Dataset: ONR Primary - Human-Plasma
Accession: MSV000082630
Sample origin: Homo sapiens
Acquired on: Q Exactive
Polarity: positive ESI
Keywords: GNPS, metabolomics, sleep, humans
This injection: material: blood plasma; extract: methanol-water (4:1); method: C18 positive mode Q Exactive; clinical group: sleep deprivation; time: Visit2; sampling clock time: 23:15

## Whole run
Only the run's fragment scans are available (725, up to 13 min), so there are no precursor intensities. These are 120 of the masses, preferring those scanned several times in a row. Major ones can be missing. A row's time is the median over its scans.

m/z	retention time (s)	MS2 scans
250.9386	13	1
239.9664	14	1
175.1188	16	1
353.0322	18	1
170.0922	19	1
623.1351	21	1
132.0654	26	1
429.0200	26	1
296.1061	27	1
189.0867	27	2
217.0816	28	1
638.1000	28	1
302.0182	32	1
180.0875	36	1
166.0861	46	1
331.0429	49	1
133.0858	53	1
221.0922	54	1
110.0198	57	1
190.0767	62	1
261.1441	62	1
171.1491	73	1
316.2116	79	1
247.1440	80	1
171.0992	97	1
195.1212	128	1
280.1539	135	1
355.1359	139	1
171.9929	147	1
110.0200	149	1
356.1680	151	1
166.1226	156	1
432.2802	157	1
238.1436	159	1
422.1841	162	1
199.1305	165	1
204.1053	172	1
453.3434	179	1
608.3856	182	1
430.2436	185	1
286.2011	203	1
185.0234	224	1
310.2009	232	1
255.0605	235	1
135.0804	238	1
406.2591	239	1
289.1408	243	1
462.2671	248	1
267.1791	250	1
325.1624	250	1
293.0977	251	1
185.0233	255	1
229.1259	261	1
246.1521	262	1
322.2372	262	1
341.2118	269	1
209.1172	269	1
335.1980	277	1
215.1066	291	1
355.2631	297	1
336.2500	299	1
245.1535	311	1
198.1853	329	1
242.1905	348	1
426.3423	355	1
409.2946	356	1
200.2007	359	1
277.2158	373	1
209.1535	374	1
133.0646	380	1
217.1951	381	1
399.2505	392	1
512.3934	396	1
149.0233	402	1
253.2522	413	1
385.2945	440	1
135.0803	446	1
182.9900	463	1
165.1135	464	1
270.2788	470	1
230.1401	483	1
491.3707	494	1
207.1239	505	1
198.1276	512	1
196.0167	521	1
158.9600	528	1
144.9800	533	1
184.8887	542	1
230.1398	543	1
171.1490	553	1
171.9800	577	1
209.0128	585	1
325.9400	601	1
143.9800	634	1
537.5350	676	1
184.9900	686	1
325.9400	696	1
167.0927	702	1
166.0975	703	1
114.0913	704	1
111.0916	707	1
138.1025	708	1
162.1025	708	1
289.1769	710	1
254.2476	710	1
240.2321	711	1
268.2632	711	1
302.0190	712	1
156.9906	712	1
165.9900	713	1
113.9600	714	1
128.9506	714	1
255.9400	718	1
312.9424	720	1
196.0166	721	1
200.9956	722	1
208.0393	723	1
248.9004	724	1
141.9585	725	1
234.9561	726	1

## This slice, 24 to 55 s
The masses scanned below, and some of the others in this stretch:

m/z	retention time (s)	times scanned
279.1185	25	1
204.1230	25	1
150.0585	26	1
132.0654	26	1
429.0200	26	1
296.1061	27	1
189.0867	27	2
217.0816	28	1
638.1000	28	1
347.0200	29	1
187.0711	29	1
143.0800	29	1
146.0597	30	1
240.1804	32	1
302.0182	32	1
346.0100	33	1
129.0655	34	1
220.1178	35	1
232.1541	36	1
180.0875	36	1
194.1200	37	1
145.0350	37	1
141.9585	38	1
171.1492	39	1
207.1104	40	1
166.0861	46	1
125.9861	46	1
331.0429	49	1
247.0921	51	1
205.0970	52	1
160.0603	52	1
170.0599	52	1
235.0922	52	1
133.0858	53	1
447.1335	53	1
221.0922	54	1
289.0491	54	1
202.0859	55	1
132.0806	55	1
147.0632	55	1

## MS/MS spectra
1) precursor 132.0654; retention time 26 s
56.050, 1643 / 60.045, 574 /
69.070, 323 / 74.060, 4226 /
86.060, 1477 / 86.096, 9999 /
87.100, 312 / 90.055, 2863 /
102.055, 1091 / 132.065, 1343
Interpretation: Ion C5H10NO3+, likely [M+H]+ of C5H9NO3; structure open. (p = 0.96).
Annotated peaks:
132.065: precursor
102.055: C4H8NO2+
90.055: C3H8NO2+
86.060: C4H8NO+
74.060: C3H8NO+
60.045: C2H6NO+
56.050: C3H6N+
Ranked candidates for C5H9NO3 [M+H]+:
25% N-acetylalanine, CC(=O)NC(C)C(=O)O
75% other

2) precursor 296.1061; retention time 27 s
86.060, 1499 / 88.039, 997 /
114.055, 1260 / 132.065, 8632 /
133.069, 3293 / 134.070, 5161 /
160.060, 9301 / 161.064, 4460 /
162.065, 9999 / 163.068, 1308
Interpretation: By mass alone: 132.065 C5H10NO3+, 114.055 C5H8NO2+, 88.039 C3H6NO2+, 86.060 C4H8NO+.

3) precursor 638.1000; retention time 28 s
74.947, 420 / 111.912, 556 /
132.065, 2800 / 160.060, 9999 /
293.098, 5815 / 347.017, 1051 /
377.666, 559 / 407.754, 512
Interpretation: By mass alone: 160.060 C6H10NO4+, 132.065 C5H10NO3+.

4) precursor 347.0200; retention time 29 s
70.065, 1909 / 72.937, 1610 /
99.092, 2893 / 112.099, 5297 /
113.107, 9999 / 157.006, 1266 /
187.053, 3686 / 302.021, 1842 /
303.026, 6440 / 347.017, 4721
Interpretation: Reads as iron adduct ion (FeC13H13N3O5+). (p = 0.75)

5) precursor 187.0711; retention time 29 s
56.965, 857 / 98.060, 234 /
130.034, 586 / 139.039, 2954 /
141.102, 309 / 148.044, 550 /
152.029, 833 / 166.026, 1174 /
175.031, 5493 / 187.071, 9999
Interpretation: Ion formula probably C7H11N2O4+. Another ion of the same compound would help confirm this.

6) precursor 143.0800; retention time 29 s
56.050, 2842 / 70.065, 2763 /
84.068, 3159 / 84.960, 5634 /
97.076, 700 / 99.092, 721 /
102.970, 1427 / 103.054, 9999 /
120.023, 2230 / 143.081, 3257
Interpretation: By mass alone: 99.092 C5H11N2+, 97.076 C5H9N2+, 70.065 C4H8N+, 56.050 C3H6N+.

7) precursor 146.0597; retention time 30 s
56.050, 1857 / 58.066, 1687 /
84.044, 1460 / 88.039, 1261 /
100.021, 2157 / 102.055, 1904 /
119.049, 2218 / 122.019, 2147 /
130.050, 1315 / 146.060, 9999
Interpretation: Ion formula probably C9H8NO+.

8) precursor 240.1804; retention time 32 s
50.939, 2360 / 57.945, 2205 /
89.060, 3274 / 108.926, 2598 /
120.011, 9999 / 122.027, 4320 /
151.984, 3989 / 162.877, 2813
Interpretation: Ion formula C10H26NO5+; adduct and structure open. This scan alone may not settle the call.

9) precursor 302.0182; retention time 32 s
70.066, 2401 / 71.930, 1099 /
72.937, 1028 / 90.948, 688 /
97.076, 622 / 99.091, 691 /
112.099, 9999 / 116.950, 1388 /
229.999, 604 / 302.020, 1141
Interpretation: By mass alone: 99.091 C5H11N2+, 97.076 C5H9N2+, 70.066 C4H8N+. Tentative formulas, best first: C11H13ClN3OS2+ 0.49.

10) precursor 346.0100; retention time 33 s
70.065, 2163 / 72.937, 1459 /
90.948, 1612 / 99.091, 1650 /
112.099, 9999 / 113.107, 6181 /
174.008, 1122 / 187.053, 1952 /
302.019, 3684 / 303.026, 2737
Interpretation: Reads as iron adduct ion (FeC10H14N2O8+). (p = 0.61)

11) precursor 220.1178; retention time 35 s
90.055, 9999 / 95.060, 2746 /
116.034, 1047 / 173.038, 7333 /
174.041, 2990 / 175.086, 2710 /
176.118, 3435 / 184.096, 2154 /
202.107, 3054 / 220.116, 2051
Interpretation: [M+H]+ of C9H17NO5, probably pantothenic acid, CC(C)(CO)C(O)C(=O)NCCC(=O)O.

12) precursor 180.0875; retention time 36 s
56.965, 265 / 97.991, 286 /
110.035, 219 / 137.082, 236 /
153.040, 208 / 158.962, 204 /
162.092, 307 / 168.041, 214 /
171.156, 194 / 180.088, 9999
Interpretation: Ion formula C7H10N5O+; adduct and structure open. This scan alone may not settle the call.

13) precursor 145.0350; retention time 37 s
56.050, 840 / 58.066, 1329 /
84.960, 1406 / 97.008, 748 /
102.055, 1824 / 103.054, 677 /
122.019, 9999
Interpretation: No confident match or formula.

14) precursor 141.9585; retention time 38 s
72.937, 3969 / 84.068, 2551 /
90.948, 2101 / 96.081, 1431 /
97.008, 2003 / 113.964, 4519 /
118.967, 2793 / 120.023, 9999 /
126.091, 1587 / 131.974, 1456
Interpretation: Reads as inorganic or metal-containing ion. (p = 0.80)

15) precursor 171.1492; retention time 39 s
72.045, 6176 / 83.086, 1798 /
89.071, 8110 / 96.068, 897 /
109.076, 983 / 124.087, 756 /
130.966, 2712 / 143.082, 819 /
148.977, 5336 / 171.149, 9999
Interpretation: [M+H]+ of C9H18N2O; best candidate, uncertain: 3-Cyclohexyl-1,1-dimethylurea, CN(C)C(=O)NC1CCCCC1. (p = 0.57).
Annotated peaks:
171.149: precursor
109.076: C6H9N2+
89.071: C3H9N2O+
83.086: C6H11+
72.045: C3H6NO+
Ranked candidates for C9H18N2O [M+H]+:
57% 3-Cyclohexyl-1,1-dimethylurea, CN(C)C(=O)NC1CCCCC1
43% other

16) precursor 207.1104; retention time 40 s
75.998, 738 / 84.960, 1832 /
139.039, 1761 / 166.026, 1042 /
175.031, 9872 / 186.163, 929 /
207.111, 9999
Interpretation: Ion formula C9H16N2NaO2+; adduct and structure open. Another ion of the same compound would help confirm this.

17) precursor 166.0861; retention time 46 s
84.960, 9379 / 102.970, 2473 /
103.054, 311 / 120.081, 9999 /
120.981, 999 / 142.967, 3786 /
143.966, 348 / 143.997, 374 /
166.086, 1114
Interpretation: [M+H]+ of C9H11NO2, probably Phenylalanine, NC(Cc1ccccc1)C(=O)O. Some main peaks are unassigned, so the spectrum may be mixed.

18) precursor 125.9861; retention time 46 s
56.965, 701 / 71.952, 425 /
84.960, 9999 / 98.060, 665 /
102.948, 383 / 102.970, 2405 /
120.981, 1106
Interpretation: Reads as calcium adduct ion (CaC3H4NO2+). (p = 0.65)

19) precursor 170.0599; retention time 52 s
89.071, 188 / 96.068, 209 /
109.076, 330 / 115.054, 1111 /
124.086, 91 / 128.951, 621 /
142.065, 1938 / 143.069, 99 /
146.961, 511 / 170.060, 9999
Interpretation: [M+H-H2O]+ of C11H9NO2; best candidate, uncertain: Indoleacrylic acid, O=C(O)C=Cc1c[nH]c2ccccc12. (p = 0.59).
Annotated peaks:
170.060: precursor
142.065: C10H8N+
115.054: C9H7+
Ranked candidates for C11H9NO2 [M+H-H2O]+:
59% Indoleacrylic acid, O=C(O)C=Cc1c[nH]c2ccccc12
8% 3-amino-2-naphthoic acid, Nc1cc2ccccc2cc1C(=O)O
33% other

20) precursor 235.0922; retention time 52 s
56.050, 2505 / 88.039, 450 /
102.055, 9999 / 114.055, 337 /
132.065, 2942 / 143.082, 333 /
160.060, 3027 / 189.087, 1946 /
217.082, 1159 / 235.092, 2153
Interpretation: [M+H]+ of C8H14N2O6, probably Ethylenediaminetriacetic acid, O=C(O)CNCCN(CC(=O)O)CC(=O)O. (p = 0.71). Likely class: Carboxylic acids and derivatives.
Annotated peaks:
235.092: precursor
217.082: C8H13N2O5+
189.087: C7H13N2O4+
160.060: C6H10NO4+ (*CCN(CC(=O)O)CC(=O)O)
132.065: C5H10NO3+
102.055: C4H8NO2+ (*CCNCC(=O)O)
88.039: C3H6NO2+
56.050: C3H6N+
Ranked candidates for C8H14N2O6 [M+H]+:
71% Ethylenediaminetriacetic acid, O=C(O)CNCCN(CC(=O)O)CC(=O)O
29% other

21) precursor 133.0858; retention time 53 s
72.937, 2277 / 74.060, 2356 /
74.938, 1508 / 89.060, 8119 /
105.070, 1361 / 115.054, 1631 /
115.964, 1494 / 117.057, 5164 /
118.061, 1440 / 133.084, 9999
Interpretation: By mass alone: 89.060 C4H9O2+, 74.060 C3H8NO+.

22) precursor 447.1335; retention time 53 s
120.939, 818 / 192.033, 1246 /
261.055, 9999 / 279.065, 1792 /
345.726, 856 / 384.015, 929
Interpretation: Ion formula probably C28H19N2O4+. This scan alone may not settle the call. (p = 0.80).
Annotated peaks:
279.065: C17H11O4+
261.055: C17H9O3+

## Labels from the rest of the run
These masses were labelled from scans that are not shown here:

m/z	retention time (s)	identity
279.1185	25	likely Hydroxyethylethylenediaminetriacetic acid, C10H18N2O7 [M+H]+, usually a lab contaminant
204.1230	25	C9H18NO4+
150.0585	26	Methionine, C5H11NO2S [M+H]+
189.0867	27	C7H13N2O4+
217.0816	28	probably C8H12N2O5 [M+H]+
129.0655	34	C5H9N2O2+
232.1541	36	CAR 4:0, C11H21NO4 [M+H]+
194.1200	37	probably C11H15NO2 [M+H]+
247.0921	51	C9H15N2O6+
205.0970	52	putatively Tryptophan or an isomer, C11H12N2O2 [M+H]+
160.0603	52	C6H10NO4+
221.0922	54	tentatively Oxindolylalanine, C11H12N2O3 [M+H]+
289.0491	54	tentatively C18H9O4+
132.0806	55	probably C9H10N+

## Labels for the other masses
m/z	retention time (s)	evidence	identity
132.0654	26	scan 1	probably C5H9NO3 [M+H]+
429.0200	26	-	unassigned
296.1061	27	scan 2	unassigned
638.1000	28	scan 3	unassigned
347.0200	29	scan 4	probably an iron adduct ion
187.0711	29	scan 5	tentatively C7H11N2O4+
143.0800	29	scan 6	unassigned
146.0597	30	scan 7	tentatively C9H8NO+
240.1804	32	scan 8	probably C10H26NO5+
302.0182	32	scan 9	unassigned
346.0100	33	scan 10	probably an iron adduct ion
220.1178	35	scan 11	likely pantothenic acid, C9H17NO5 [M+H]+
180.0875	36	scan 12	probably C7H10N5O+
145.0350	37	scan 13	unassigned
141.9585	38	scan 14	probably an inorganic or metal-containing ion
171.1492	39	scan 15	tentatively 3-Cyclohexyl-1,1-dimethylurea, C9H18N2O [M+H]+
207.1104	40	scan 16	probably C9H16N2NaO2+
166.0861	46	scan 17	likely Phenylalanine, C9H11NO2 [M+H]+ (the spectrum may be mixed)
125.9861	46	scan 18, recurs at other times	probably a calcium adduct ion (perhaps background, or a peak's tail)
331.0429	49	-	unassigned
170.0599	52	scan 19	tentatively Indoleacrylic acid, C11H9NO2 [M+H-H2O]+
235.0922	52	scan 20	likely Ethylenediaminetriacetic acid, C8H14N2O6 [M+H]+
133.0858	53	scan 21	unassigned
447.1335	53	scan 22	tentatively C28H19N2O4+
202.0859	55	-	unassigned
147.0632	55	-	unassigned